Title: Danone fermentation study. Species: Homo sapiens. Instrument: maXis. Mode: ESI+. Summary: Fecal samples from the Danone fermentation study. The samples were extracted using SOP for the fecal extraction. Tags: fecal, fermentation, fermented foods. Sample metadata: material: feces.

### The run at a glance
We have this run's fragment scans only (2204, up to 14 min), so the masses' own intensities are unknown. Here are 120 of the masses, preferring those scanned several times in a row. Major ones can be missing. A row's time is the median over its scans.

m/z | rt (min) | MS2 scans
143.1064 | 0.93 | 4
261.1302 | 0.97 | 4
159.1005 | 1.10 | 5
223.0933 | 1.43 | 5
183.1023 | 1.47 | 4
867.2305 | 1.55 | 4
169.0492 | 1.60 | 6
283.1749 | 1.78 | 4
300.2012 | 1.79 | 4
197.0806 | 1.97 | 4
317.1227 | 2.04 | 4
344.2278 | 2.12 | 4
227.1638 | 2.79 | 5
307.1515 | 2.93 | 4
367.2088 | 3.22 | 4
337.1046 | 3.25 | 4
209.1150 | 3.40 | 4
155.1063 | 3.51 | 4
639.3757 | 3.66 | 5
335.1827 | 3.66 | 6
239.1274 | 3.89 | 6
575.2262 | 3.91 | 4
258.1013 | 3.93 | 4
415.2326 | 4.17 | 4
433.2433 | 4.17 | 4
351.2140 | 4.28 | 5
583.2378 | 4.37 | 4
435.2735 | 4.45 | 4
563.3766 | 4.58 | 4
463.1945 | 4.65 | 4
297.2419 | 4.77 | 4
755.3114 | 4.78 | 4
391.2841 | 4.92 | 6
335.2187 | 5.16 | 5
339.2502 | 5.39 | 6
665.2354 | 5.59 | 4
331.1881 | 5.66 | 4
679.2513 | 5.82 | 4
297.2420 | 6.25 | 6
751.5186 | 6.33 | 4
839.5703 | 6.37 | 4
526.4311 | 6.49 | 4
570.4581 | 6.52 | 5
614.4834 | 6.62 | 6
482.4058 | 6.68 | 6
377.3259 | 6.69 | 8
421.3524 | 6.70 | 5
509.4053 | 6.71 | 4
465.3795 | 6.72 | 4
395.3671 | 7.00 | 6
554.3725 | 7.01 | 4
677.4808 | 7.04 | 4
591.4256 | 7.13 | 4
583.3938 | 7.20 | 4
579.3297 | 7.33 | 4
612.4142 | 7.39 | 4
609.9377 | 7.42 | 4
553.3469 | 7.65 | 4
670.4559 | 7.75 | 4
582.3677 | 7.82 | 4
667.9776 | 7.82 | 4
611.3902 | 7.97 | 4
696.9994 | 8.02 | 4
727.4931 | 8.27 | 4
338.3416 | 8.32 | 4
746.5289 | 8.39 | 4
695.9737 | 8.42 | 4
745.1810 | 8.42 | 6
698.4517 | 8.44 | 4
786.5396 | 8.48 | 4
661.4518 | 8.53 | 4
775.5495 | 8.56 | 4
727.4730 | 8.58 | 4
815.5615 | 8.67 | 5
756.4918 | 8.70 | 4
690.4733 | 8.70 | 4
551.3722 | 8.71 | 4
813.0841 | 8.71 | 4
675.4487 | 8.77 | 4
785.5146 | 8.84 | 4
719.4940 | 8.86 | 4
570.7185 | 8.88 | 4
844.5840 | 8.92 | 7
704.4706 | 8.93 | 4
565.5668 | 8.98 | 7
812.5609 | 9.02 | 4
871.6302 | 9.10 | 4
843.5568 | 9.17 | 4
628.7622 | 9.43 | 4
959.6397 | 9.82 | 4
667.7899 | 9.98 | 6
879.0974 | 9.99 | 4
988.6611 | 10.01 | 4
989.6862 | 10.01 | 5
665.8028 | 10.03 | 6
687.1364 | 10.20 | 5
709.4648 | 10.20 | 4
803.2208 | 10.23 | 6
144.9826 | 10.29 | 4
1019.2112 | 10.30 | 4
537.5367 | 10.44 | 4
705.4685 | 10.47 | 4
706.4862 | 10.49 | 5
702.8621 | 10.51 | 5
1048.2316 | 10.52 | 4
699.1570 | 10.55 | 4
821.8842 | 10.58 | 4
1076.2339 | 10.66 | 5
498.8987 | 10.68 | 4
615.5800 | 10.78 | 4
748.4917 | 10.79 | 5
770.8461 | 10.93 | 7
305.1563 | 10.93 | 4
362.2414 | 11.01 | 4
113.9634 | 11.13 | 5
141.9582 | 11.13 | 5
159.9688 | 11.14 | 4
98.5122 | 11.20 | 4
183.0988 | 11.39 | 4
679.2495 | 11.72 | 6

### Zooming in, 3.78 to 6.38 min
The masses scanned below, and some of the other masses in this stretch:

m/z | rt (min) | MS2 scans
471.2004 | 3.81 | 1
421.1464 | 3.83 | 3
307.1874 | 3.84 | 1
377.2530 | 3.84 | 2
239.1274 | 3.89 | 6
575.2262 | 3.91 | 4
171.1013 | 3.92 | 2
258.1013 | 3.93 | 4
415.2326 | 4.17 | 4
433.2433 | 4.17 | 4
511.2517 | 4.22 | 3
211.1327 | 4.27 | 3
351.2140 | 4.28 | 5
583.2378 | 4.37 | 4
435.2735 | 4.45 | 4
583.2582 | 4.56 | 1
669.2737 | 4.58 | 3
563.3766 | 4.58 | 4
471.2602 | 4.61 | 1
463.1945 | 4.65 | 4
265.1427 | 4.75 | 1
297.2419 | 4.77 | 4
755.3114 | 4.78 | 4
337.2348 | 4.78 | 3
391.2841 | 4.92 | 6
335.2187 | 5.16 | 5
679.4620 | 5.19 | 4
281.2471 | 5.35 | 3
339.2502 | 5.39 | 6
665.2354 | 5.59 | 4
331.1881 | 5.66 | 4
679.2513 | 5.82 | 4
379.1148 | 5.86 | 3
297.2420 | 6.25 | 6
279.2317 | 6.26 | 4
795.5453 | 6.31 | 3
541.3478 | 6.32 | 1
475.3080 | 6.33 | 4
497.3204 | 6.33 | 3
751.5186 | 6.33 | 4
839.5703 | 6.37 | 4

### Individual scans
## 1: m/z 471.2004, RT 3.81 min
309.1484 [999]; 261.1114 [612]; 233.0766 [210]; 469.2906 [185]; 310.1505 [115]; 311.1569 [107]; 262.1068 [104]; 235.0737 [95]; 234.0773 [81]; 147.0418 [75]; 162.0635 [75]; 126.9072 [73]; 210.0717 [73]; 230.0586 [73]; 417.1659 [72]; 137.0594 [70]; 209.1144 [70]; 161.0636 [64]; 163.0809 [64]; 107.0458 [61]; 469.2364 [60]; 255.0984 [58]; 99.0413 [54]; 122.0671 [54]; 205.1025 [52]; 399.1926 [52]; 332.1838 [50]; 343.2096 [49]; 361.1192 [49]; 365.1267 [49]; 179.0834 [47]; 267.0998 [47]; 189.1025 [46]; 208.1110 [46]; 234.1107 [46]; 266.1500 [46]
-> Ion formula probably C24H32NaO8+. A better scan would help confirm this. (p = 0.84).
Peaks: 99.0413: C3H8NaO2+; 107.0458: C5H8NaO+; 137.0594: C8H9O2+; 147.0418: C7H8NaO2+; 209.1144: C10H18NaO3+; 233.0766: C11H14NaO4+; 235.0737: C16H11O2+; 255.0984: C14H16NaO3+; 261.1114: C15H17O4+; 309.1484: C20H21O3+

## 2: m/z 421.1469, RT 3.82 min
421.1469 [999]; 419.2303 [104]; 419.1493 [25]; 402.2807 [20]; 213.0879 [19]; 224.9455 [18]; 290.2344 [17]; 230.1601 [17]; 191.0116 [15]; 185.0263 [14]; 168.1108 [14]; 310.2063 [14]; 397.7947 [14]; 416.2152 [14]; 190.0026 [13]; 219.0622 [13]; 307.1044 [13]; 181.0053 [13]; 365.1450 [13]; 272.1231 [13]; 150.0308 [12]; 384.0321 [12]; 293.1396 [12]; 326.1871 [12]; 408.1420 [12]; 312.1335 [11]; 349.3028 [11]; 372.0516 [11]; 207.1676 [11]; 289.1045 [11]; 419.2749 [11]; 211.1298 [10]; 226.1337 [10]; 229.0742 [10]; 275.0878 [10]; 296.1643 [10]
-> Ion formula probably C20H22N4NaO5+. This ion alone may not settle the call.

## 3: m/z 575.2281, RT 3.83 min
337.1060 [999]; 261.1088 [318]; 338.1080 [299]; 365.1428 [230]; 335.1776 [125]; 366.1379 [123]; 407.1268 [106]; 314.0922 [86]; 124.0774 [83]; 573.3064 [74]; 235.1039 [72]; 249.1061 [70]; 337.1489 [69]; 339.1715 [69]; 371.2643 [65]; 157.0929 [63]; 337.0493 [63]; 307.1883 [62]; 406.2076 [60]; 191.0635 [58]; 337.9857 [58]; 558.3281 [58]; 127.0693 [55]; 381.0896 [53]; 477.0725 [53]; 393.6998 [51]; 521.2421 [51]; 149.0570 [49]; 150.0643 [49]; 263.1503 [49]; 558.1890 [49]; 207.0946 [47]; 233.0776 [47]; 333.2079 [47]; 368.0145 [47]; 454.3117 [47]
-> Ion formula probably C31H36NaO9+. A better scan would help confirm this. (p = 0.65).
Peaks: 149.0570: C7H10NaO2+; 233.0776: C11H14NaO4+; 261.1088: C13H18NaO4+; 337.1060: C20H17O5+; 337.1489: C14H25O9+

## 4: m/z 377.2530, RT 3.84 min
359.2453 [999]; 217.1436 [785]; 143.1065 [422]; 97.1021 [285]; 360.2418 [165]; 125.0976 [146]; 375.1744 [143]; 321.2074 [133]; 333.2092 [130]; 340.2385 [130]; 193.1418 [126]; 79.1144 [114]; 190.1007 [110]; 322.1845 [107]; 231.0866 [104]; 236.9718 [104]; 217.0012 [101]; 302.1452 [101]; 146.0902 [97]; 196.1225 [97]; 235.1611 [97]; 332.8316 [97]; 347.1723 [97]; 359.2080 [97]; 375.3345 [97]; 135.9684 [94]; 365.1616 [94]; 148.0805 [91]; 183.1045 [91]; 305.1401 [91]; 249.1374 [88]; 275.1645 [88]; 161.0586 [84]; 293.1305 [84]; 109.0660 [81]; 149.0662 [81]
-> Ion C19H37O7+, likely [M+H]+ of C19H36O7; structure open.

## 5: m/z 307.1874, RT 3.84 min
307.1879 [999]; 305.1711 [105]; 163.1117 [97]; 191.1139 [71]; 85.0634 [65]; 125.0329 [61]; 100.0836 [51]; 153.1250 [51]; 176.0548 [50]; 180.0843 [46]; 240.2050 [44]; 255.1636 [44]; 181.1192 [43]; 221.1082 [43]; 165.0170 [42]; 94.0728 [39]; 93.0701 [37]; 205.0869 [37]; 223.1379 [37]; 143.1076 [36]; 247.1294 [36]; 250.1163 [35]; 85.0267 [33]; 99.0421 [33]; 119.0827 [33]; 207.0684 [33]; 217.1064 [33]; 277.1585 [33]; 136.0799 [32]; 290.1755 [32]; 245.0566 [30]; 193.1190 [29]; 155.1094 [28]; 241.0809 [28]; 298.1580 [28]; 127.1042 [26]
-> Small ions: 93.0701 C7H9+. Formula: undetermined. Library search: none.

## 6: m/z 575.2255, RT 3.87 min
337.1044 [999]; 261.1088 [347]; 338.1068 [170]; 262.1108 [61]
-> Ion formula probably C31H36NaO9+. (p = 0.60).
Peaks: 261.1088: C13H18NaO4+

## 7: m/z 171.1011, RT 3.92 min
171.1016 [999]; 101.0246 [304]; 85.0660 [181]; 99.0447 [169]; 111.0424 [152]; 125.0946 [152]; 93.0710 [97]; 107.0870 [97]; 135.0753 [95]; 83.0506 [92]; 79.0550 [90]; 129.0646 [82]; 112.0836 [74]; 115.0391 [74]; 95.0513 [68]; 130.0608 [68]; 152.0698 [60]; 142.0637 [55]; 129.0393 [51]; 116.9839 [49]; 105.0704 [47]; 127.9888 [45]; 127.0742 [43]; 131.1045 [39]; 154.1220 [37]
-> Composition C9H15O3+; not identified further. A better scan would help confirm this.

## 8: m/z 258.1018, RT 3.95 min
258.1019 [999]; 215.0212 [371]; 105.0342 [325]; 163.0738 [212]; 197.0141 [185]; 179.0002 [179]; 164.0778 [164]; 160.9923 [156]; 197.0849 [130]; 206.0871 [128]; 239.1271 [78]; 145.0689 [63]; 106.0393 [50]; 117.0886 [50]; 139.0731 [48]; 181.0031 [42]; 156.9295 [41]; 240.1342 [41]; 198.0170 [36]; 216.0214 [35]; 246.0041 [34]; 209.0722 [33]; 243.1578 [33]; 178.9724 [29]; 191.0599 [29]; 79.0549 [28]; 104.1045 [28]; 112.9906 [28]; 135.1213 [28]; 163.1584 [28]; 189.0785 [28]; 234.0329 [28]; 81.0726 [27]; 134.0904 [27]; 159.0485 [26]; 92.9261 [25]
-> Reads as calcium adduct ion (CaC10H20NO4+). (p = 0.52)

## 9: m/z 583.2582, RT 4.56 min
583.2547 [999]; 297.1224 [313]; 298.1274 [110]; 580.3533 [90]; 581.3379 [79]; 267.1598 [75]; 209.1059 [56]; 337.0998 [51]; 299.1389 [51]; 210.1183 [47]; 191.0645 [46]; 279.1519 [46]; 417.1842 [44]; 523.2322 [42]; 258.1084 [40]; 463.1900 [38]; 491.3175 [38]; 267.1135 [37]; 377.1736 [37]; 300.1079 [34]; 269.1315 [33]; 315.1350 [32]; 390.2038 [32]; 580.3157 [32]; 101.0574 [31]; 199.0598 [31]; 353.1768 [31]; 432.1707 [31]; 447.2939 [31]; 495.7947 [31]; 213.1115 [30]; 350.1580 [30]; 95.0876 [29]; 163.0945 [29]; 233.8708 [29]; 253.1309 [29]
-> Ion formula probably C33H35N4O6+. A better scan would help confirm this. (p = 0.82).
Peaks: 209.1059: C14H13N2+; 213.1115: C11H17O4+; 258.1084: C10H16N3O5+; 267.1135: C16H15N2O2+; 269.1315: C21H17+; 297.1224: C17H17N2O3+; 299.1389: C17H19N2O3+; 300.1079: C16H16N2O4+•; 315.1350: C20H17N3O+•; 350.1580: C18H24NO6+; 417.1842: C30H25O2+; 432.1707: C28H22N3O2+; 523.2322: C31H31N4O4+ (C2H4O2 lost); 583.2547: C33H35N4O6+ (precursor)

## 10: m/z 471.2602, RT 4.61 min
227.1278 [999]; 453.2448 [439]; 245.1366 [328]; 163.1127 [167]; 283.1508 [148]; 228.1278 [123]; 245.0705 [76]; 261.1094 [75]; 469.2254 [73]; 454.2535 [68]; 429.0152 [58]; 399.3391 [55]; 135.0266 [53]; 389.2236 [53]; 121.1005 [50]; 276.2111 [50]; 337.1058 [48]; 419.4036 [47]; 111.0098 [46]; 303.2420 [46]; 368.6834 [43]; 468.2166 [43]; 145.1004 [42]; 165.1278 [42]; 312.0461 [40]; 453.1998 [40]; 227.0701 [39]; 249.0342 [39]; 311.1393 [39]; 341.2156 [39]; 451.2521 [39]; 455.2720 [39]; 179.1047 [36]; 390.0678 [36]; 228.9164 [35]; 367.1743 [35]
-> Ion formula probably C24H39O9+. A better scan would help confirm this. (p = 0.81).
Peaks: 121.1005: C9H13+; 145.1004: C11H13+; 165.1278: C11H17O+; 227.1278: C12H19O4+; 245.1366: C12H21O5+; 453.2448: C24H37O8+ (H2O lost)

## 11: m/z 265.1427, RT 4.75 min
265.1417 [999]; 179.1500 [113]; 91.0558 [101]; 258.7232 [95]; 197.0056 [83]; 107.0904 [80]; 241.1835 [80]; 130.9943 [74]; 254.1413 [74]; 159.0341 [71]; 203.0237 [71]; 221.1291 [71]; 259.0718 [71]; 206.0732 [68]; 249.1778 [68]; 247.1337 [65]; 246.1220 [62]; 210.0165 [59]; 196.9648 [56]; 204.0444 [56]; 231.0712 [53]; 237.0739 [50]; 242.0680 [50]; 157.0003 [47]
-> Ion formula probably C15H21O4+. A better scan would help confirm this.

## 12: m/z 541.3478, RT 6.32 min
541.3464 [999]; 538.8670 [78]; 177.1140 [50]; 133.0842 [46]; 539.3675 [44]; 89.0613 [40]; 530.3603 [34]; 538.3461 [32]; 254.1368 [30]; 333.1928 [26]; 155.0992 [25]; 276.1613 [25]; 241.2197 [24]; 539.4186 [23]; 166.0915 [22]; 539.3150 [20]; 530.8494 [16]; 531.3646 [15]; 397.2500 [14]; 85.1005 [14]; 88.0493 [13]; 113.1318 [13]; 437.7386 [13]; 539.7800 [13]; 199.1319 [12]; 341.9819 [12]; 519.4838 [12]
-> Small ions: 113.1318 C8H17+, 85.1005 C6H13+. Formula: undetermined. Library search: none.

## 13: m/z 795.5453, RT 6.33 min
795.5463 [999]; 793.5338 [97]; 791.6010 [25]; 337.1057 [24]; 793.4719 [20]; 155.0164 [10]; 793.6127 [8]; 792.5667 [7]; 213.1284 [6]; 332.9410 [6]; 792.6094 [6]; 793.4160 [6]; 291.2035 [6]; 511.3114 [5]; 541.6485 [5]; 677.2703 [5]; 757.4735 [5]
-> Ion formula probably C39H80NaO14+. This ion alone may not settle the call.

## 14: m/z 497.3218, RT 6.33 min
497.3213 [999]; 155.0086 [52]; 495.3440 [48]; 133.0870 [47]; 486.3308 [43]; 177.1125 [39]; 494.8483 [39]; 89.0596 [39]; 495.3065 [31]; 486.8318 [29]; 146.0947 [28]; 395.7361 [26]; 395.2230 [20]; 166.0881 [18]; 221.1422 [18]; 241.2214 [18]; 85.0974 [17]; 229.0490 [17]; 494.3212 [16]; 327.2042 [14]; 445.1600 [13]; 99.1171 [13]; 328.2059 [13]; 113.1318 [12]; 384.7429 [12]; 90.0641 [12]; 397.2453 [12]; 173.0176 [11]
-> Small ions: 113.1318 C8H17+, 99.1171 C7H15+, 89.0596 C4H9O2+. Commonly read as 89.0596 (polyethylene glycol unit), though other structures fit. Formula: undetermined. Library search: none.

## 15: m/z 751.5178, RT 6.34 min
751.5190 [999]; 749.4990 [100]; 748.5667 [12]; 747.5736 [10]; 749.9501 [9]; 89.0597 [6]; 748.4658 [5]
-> Ion formula probably C37H76NaO13+. This ion alone may not settle the call.

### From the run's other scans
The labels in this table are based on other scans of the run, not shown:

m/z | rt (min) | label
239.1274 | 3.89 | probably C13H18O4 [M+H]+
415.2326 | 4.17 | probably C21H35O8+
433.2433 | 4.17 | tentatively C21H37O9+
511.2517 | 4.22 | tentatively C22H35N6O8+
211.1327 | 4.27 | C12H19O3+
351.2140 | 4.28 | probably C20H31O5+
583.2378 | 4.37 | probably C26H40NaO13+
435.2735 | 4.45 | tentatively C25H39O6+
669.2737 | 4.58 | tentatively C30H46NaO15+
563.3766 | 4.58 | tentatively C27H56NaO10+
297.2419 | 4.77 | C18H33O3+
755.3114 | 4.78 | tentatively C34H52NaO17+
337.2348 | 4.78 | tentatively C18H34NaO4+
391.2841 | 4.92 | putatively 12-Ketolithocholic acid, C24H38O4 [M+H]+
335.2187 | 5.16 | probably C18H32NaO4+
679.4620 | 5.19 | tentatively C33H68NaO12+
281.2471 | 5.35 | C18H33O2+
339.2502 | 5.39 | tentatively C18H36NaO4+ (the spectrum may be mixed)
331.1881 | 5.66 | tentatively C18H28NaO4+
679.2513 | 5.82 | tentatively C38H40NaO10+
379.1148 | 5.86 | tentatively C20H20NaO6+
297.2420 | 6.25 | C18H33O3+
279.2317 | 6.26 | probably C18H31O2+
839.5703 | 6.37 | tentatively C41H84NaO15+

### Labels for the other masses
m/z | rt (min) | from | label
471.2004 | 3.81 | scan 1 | tentatively C24H32NaO8+
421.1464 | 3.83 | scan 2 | tentatively C20H22N4NaO5+
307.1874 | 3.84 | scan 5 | not assigned
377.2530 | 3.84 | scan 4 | probably C19H36O7 [M+H]+
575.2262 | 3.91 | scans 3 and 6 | tentatively C31H36NaO9+
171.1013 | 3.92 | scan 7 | probably C9H15O3+
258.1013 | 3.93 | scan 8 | probably a calcium adduct ion
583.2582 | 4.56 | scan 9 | tentatively C33H35N4O6+
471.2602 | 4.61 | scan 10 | tentatively C24H39O9+
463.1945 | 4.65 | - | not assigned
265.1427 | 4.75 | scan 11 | tentatively C15H21O4+
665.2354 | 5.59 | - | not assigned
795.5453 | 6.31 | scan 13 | tentatively C39H80NaO14+
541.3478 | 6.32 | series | probably a PEG-type polymer or detergent, in a series 44.026 Da apart in neutral mass
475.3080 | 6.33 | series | probably a PEG-type polymer or detergent, in a series 44.026 Da apart in neutral mass
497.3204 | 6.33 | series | probably a PEG-type polymer or detergent, in a series 44.026 Da apart in neutral mass
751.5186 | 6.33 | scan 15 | tentatively C37H76NaO13+